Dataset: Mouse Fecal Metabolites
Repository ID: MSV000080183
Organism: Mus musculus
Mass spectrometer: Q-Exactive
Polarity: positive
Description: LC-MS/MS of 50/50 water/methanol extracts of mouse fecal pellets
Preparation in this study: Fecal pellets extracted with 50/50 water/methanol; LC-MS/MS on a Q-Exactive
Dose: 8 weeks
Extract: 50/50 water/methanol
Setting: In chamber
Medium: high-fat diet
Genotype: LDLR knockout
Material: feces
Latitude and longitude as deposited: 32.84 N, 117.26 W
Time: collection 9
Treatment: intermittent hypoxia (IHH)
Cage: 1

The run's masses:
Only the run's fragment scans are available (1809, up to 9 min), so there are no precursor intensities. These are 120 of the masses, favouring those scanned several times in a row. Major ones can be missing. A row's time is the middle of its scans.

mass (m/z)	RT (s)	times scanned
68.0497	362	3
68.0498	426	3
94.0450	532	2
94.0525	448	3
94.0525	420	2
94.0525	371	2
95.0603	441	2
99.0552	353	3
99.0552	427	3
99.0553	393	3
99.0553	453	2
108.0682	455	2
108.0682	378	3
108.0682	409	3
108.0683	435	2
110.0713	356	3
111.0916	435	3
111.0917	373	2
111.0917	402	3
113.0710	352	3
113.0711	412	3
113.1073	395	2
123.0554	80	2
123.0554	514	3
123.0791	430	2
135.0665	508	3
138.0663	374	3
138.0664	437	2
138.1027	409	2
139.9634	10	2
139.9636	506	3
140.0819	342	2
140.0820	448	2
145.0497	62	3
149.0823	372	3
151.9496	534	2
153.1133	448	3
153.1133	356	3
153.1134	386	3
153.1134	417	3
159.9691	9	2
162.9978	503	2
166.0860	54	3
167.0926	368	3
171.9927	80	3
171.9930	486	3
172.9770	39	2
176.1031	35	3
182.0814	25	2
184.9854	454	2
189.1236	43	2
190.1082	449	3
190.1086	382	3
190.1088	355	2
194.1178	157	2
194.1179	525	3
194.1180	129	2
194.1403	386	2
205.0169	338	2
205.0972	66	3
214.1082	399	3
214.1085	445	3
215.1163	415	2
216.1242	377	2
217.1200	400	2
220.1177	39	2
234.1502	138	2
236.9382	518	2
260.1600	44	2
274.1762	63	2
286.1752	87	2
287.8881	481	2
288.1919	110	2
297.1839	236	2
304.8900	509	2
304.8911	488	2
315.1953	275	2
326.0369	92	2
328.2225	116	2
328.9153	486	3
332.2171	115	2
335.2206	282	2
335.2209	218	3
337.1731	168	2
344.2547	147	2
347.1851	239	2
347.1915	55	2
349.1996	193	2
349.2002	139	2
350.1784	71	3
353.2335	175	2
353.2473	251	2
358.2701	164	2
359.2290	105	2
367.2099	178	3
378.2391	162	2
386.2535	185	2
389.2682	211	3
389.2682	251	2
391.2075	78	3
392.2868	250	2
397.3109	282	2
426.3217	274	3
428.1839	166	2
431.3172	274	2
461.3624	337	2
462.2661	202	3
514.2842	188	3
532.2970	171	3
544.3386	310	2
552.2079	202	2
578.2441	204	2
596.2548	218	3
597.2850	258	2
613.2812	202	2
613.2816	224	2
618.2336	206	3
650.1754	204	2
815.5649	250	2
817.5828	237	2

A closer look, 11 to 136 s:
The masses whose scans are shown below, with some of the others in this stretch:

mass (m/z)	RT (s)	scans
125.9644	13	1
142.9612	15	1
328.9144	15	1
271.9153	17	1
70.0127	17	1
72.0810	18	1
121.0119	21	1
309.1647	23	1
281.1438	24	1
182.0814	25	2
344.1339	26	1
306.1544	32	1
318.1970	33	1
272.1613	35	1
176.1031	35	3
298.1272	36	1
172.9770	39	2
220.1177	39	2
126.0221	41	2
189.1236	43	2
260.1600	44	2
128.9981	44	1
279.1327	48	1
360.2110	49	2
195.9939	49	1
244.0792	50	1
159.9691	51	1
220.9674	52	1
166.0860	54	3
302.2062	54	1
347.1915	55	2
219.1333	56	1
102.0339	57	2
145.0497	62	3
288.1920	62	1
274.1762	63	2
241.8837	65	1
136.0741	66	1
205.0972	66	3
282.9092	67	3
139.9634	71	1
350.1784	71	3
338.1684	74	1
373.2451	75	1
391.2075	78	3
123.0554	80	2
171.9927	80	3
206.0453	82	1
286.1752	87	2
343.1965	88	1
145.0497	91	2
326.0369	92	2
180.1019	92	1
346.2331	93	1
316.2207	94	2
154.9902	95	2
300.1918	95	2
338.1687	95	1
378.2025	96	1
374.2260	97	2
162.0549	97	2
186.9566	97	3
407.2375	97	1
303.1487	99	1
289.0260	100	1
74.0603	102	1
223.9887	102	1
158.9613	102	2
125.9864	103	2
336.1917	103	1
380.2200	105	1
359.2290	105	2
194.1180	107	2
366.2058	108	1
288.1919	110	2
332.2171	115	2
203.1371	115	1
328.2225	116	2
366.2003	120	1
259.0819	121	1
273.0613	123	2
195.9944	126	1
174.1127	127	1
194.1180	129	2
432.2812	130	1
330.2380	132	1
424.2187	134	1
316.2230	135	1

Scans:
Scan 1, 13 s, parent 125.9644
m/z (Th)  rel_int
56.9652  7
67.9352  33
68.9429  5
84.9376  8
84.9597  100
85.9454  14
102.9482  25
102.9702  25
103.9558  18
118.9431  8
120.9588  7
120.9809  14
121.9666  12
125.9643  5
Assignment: Likely inorganic or metal-containing ion.

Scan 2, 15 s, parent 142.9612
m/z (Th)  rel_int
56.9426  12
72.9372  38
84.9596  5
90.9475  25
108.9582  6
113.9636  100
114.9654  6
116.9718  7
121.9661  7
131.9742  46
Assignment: Likely inorganic or metal-containing ion.

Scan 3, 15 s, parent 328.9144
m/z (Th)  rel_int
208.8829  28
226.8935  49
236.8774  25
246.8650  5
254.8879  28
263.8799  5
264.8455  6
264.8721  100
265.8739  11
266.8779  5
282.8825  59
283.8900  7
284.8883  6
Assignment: Likely inorganic or metal-containing ion.

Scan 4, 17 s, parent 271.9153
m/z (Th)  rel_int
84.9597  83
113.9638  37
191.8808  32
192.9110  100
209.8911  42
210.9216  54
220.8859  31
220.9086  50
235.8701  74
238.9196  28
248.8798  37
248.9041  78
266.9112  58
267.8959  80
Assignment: Likely inorganic or metal-containing ion.

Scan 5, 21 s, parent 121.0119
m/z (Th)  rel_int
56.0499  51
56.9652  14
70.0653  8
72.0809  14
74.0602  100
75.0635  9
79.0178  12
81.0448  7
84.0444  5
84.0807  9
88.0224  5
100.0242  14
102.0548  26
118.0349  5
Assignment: Unassigned.

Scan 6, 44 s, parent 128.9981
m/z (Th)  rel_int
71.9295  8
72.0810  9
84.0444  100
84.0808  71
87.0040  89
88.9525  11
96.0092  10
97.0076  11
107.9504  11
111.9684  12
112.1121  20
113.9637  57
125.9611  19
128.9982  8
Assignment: Unknown.

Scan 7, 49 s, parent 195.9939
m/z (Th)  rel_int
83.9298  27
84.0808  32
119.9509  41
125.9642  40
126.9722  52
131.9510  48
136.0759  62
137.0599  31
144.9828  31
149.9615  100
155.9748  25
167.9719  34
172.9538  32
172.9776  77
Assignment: Likely inorganic or metal-containing ion.

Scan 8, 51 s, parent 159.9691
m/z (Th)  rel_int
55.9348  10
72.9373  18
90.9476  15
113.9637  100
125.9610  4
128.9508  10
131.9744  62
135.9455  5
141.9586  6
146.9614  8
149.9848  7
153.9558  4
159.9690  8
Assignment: Likely inorganic or metal-containing ion.

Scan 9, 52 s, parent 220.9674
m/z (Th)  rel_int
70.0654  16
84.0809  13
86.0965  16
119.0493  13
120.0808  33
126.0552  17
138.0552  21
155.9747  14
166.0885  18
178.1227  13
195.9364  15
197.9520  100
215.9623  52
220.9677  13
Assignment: Unknown.

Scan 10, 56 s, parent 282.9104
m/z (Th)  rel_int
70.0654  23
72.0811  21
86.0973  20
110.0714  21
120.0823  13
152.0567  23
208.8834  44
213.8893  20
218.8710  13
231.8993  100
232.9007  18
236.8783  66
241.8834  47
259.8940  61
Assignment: Likely inorganic or metal-containing ion.

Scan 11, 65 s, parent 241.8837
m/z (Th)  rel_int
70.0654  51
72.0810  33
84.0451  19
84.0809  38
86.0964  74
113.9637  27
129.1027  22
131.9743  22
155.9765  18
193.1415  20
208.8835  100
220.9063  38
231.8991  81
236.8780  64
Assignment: No annotation.

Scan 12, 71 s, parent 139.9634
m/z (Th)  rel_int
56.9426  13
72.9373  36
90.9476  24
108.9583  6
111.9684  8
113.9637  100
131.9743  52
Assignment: Likely inorganic or metal-containing ion.

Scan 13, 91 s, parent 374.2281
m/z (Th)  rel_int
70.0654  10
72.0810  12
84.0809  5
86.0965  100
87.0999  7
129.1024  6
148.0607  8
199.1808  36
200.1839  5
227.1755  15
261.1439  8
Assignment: [M+H]+ of C17H31N3O6; a weak lead is Ile-Ile-Glu, CCC(C)C(N)C(=O)NC(C(=O)NC(CCC(=O)O)C(=O)O)C(C)CC or something close to it.
Peak assignments: 70.0654 C4H8N+; 72.0810 C4H10N+; 84.0809 C5H10N+; 86.0965 C5H12N+; 129.1024 C6H13N2O+; 148.0607 C5H10NO4+; 199.1808 C11H23N2O+; 227.1755 C12H23N2O2+; 261.1439 C11H21N2O5+
Ranked candidates for C17H31N3O6 [M+H]+: Ile-Ile-Glu, CCC(C)C(N)C(=O)NC(C(=O)NC(CCC(=O)O)C(=O)O)C(C)CC: 0.16; Leu-Leu-Glu, CC(C)CC(N)C(=O)NC(CC(C)C)C(=O)NC(CCC(=O)O)C(=O)O: 0.10; Ile-Leu-Glu, CCC(C)C(N)C(=O)NC(CC(C)C)C(=O)NC(CCC(=O)O)C(=O)O: 0.07; Leu-Ile-Glu, CCC(C)C(NC(=O)C(N)CC(C)C)C(=O)NC(CCC(=O)O)C(=O)O: 0.05; other: 0.62

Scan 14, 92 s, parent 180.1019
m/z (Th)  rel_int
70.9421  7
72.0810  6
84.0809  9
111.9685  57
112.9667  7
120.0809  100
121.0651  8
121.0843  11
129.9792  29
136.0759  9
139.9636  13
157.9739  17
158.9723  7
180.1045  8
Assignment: [M+H]+ of C10H13NO2: Methyl l-phenylalaninate, COC(=O)C(N)Cc1ccccc1. Much of the strong signal is not assigned to this ion.

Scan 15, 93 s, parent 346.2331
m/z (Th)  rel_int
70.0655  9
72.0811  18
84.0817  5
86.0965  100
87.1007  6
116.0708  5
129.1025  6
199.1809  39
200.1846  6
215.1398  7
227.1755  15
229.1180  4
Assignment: [M+H]+ of C16H31N3O5; a weak lead is Leu-Leu-Thr, CC(C)CC(N)C(=O)NC(CC(C)C)C(=O)NC(C(=O)O)C(C)O or something close to it. Class: Polypeptides.
Peak assignments: 70.0655 C4H8N+; 72.0811 C4H10N+; 84.0817 C5H10N+; 86.0965 C5H12N+; 116.0708 C5H10NO2+; 129.1025 C6H13N2O+; 199.1809 C11H23N2O+; 215.1398 C10H19N2O3+; 227.1755 C12H23N2O2+; 229.1180 C10H17N2O4+

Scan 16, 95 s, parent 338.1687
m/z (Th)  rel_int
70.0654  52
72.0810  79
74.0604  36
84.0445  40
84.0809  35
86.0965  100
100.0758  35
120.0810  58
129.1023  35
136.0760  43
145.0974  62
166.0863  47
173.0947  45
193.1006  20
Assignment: [M+H]+ of C16H23N3O5; a weak lead is Ala-Thr-Phe, CC(N)C(=O)NC(C(=O)NC(Cc1ccccc1)C(=O)O)C(C)O or something close to it.
Peak assignments: 70.0654 C4H8N+; 72.0810 C4H10N+; 74.0604 C3H8NO+; 84.0445 C4H6NO+; 84.0809 C5H10N+; 86.0965 C5H12N+; 100.0758 C5H10NO+; 120.0810 C8H10N+; 129.1023 C6H13N2O+; 136.0760 C8H10NO+; 145.0974 C6H13N2O2+; 166.0863 C9H12NO2+; 173.0947 C10H11N3+•; 193.1006 C15H13+
Ranked candidates for C16H23N3O5 [M+H]+: Ala-Thr-Phe, CC(N)C(=O)NC(C(=O)NC(Cc1ccccc1)C(=O)O)C(C)O: 0.11; Thr-Ala-Phe, CC(NC(=O)C(N)C(C)O)C(=O)NC(Cc1ccccc1)C(=O)O: 0.04; other: 0.85

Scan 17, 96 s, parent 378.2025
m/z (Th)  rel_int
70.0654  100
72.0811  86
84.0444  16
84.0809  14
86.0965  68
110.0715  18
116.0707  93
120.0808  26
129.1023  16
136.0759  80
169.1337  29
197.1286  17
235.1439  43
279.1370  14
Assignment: [M+H]+ of C19H27N3O5; a weak lead is Val-Tyr-Pro, CC(C)C(N)C(=O)NC(Cc1ccc(O)cc1)C(=O)N1CCCC1C(=O)O or something close to it. Class: Carboxylic acids and derivatives.
Peak assignments: 70.0654 C4H8N+; 72.0811 C4H10N+; 84.0444 C4H6NO+; 84.0809 C5H10N+; 86.0965 C5H12N+; 110.0715 C5H8N3+; 116.0707 C5H10NO2+; 120.0808 C8H10N+; 129.1023 C6H13N2O+; 136.0759 C8H10NO+; 169.1337 C9H17N2O+; 197.1286 C10H17N2O2+; 235.1439 C13H19N2O2+; 279.1370 C17H17N3O+•
Ranked candidates for C19H27N3O5 [M+H]+: Val-Tyr-Pro, CC(C)C(N)C(=O)NC(Cc1ccc(O)cc1)C(=O)N1CCCC1C(=O)O: 0.25; Tyr-Val-Pro, CC(C)C(NC(=O)C(N)Cc1ccc(O)cc1)C(=O)N1CCCC1C(=O)O: 0.21; other: 0.54

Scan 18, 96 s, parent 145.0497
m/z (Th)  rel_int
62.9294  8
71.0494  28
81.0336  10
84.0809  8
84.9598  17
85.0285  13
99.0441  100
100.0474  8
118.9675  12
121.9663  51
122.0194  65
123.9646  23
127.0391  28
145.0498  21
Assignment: Ion formula C6H9O4+; adduct and structure open. This scan alone may not settle the call.
Peak assignments: 71.0494 C4H7O+ loss of C2H2O3; 81.0336 C5H5O+ loss of CH2O2 + H2O; 85.0285 C4H5O2+ loss of C2H4O2; 99.0441 C5H7O2+ loss of CH2O2; 127.0391 C6H7O3+ loss of H2O; 145.0498 precursor

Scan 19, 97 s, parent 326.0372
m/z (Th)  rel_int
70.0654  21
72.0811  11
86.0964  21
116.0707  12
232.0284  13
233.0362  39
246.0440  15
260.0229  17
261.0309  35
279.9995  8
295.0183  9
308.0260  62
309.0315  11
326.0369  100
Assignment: [M+H]+ of C11H11N5O3S2, probably Urothion, CSc1c(C(O)CO)sc2nc3nc(N)[nH]c(=O)c3nc12. Class: Pteridines and derivatives.
Peak assignments: 70.0654 C4H8N+; 232.0284 C9H6N5OS+ loss of C2H6O2S; 233.0362 C9H7N5OS+•; 246.0440 C10H8N5OS+ loss of CH4O2S; 260.0229 C10H6N5O2S+; 261.0309 C10H7N5O2S+•; 295.0183 C10H9N5O2S2+•; 308.0260 C11H10N5O2S2+ loss of H2O; 326.0369 precursor
Ranked candidates for C11H11N5O3S2 [M+H]+: Urothion, CSc1c(C(O)CO)sc2nc3nc(N)[nH]c(=O)c3nc12: 0.77; other: 0.23

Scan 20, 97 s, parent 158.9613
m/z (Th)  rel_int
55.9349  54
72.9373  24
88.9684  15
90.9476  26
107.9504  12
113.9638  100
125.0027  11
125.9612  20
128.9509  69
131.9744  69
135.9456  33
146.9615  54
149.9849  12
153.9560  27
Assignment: Likely salt cluster ion.

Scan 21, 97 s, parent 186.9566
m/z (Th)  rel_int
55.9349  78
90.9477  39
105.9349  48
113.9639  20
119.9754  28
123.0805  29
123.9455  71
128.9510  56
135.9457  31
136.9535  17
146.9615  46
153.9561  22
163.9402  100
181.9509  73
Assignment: Likely inorganic or metal-containing ion.

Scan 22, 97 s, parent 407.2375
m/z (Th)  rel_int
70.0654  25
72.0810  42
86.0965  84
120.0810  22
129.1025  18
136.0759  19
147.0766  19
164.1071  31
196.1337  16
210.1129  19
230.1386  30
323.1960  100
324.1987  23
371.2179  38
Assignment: Ion formula probably C18H35N2O8+.
Peak assignments: 70.0654 C4H8N+; 72.0810 C4H10N+; 86.0965 C5H12N+; 120.0810 C8H10N+; 129.1025 C6H13N2O+; 136.0759 C8H10NO+; 147.0766 C5H11N2O3+; 164.1071 C10H14NO+; 196.1337 C11H18NO2+; 210.1129 C11H16NO3+; 230.1386 C11H20NO4+; 323.1960 C17H27N2O4+; 371.2179 C18H31N2O6+ loss of 2 H2O

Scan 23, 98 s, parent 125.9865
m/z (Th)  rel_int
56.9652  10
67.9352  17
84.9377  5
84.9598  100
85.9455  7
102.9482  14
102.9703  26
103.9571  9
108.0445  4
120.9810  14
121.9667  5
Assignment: Probably not a sample metabolite as such: calcium adduct ion, CaC3H4NO2+.

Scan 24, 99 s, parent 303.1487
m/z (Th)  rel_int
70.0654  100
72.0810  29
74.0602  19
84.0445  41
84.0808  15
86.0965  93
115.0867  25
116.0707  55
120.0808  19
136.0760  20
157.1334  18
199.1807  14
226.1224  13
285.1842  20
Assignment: Low-mass fragments fit 120.0808 C8H10N+, 116.0707 C5H10NO2+, 115.0867 C5H11N2O+, 86.0965 C5H12N+, 84.0808 C5H10N+, 84.0445 C4H6NO+, 74.0602 C3H8NO+, 72.0810 C4H10N+, 70.0654 C4H8N+. Candidate ion formulas, none certain: C12H23N4O3S+ 0.13.

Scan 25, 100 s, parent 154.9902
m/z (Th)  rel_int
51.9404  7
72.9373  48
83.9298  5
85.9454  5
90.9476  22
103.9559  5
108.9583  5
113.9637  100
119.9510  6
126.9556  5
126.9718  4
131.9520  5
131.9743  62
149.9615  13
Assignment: Likely inorganic or metal-containing ion.

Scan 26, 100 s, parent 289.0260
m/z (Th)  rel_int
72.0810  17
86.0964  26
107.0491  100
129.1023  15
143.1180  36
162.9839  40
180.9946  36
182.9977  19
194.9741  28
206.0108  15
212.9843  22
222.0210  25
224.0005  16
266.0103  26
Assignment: Low-mass fragments fit 86.0964 C5H12N+, 72.0810 C4H10N+.

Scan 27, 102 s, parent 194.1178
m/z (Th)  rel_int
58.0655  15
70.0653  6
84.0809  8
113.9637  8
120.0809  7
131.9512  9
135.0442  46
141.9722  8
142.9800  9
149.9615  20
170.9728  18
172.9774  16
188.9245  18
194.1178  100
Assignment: Likely formula C11H15NO2 ([M+H]+, ion C11H16NO2+).

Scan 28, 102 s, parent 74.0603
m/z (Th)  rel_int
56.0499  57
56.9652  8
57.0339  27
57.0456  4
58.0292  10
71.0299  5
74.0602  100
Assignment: Likely formula C3H7NO ([M+H]+, ion C3H8NO+).
Peak assignments: 56.0499 C3H6N+ loss of H2O; 57.0339 C3H5O+ loss of NH3; 58.0292 C2H4NO+ loss of CH4; 74.0602 precursor
Ranked candidates for C3H7NO [M+H]+: Aminoacetone, CC(=O)CN: 0.27; Propanamide, CCC(N)=O: 0.04; 3-Aminopropanal, NCCC=O: 0.03; other: 0.66

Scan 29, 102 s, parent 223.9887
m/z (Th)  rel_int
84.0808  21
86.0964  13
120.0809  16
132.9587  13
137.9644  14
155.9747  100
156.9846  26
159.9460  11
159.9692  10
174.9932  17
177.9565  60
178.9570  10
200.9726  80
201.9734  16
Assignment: Likely inorganic or metal-containing ion.

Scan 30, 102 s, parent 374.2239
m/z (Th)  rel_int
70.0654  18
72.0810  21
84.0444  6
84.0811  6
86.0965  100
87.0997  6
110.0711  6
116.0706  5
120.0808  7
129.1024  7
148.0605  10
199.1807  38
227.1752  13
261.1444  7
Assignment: Low-mass fragments fit 120.0808 C8H10N+, 116.0706 C5H10NO2+, 86.0965 C5H12N+, 84.0811 C5H10N+, 84.0444 C4H6NO+, 72.0810 C4H10N+, 70.0654 C4H8N+.

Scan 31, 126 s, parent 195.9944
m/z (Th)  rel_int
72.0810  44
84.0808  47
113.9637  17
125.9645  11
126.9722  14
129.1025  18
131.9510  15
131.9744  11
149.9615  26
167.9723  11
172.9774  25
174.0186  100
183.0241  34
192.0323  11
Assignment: Not annotated.

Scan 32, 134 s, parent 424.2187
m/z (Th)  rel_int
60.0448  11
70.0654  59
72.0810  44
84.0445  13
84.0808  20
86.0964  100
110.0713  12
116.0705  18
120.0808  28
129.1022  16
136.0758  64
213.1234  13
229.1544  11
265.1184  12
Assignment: Ion formula probably C17H31N5NaO6+.
Peak assignments: 60.0448 C2H6NO+; 70.0654 C4H8N+; 72.0810 C4H10N+; 84.0445 C4H6NO+; 84.0808 C5H10N+; 86.0964 C5H12N+; 110.0713 C5H8N3+; 116.0705 C5H10NO2+; 120.0808 C8H10N+; 129.1022 C6H13N2O+; 136.0758 C8H10NO+; 229.1544 C11H21N2O3+

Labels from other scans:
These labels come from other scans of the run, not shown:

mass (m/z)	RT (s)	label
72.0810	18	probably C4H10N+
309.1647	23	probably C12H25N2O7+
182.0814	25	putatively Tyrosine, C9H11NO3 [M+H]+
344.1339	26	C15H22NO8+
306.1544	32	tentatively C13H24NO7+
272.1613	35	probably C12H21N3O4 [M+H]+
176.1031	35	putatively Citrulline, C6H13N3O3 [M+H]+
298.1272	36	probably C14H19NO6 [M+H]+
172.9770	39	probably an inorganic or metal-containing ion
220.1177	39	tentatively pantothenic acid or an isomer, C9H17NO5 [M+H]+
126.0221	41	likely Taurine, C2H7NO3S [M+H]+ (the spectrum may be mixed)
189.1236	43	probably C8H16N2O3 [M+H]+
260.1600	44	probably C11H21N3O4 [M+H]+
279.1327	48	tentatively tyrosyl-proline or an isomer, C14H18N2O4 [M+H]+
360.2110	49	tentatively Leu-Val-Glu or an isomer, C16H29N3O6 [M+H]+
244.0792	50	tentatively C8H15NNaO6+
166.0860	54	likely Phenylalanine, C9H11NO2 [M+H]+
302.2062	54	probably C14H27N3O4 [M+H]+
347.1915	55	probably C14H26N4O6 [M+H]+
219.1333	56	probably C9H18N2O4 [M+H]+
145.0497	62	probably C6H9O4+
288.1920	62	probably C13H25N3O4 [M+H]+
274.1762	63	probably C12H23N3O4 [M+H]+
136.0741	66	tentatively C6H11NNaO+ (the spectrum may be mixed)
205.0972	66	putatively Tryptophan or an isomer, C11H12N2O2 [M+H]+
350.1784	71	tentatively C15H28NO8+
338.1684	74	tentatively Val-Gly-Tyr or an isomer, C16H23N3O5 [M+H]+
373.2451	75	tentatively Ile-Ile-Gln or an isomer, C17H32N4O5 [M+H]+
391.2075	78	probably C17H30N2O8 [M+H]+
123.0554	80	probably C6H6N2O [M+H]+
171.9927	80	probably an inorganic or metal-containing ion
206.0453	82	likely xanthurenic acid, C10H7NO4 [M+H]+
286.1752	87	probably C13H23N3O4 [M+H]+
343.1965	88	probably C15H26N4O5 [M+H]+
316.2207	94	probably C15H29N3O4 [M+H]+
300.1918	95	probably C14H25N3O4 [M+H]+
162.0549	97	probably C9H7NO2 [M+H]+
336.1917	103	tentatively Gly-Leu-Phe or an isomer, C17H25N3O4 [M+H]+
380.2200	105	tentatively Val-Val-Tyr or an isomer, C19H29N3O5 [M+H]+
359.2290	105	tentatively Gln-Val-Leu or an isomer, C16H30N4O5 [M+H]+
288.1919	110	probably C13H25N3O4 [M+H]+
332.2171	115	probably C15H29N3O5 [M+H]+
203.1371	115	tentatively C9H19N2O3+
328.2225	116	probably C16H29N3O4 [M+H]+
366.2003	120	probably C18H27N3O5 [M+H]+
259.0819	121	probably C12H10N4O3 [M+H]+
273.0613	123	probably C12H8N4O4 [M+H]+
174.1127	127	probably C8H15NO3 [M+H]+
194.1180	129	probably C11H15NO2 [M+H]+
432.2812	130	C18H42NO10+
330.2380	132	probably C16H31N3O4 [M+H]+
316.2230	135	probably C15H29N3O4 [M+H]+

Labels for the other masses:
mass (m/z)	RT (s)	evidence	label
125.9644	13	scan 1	probably an inorganic or metal-containing ion
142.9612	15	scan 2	probably an inorganic or metal-containing ion
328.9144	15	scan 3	probably an inorganic or metal-containing ion
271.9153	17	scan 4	probably an inorganic or metal-containing ion
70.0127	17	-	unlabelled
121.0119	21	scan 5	unlabelled
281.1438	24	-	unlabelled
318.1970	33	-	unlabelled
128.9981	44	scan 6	unlabelled
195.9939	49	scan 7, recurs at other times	probably an inorganic or metal-containing ion (perhaps background, or a peak's tail)
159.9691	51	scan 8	probably an inorganic or metal-containing ion
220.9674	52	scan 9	unlabelled
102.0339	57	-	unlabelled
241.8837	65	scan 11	unlabelled
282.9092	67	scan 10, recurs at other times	probably an inorganic or metal-containing ion (perhaps background, or a peak's tail)
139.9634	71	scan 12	probably an inorganic or metal-containing ion
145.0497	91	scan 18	probably C6H9O4+
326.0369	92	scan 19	likely Urothion, C11H11N5O3S2 [M+H]+
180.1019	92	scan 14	likely Methyl l-phenylalaninate, C10H13NO2 [M+H]+ (the spectrum may be mixed)
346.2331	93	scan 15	tentatively Leu-Leu-Thr or an isomer, C16H31N3O5 [M+H]+
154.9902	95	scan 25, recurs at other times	probably an inorganic or metal-containing ion (perhaps background, or a peak's tail)
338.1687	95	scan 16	tentatively Ala-Thr-Phe or an isomer, C16H23N3O5 [M+H]+
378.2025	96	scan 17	tentatively Val-Tyr-Pro or an isomer, C19H27N3O5 [M+H]+
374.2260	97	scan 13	tentatively Ile-Ile-Glu or an isomer, C17H31N3O6 [M+H]+
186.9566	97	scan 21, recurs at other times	probably an inorganic or metal-containing ion (perhaps background, or a peak's tail)
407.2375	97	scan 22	tentatively C18H35N2O8+
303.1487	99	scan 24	unlabelled
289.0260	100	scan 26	unlabelled
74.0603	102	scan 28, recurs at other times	probably C3H7NO [M+H]+ (perhaps background, or a peak's tail)
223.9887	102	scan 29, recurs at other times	probably an inorganic or metal-containing ion (perhaps background, or a peak's tail)
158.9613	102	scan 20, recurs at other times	probably a salt cluster ion (perhaps background, or a peak's tail)
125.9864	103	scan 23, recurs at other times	probably a calcium adduct ion (perhaps background, or a peak's tail)
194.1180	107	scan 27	probably C11H15NO2 [M+H]+
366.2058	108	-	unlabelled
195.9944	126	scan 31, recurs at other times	unlabelled (perhaps background, or a peak's tail)
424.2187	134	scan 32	tentatively C17H31N5NaO6+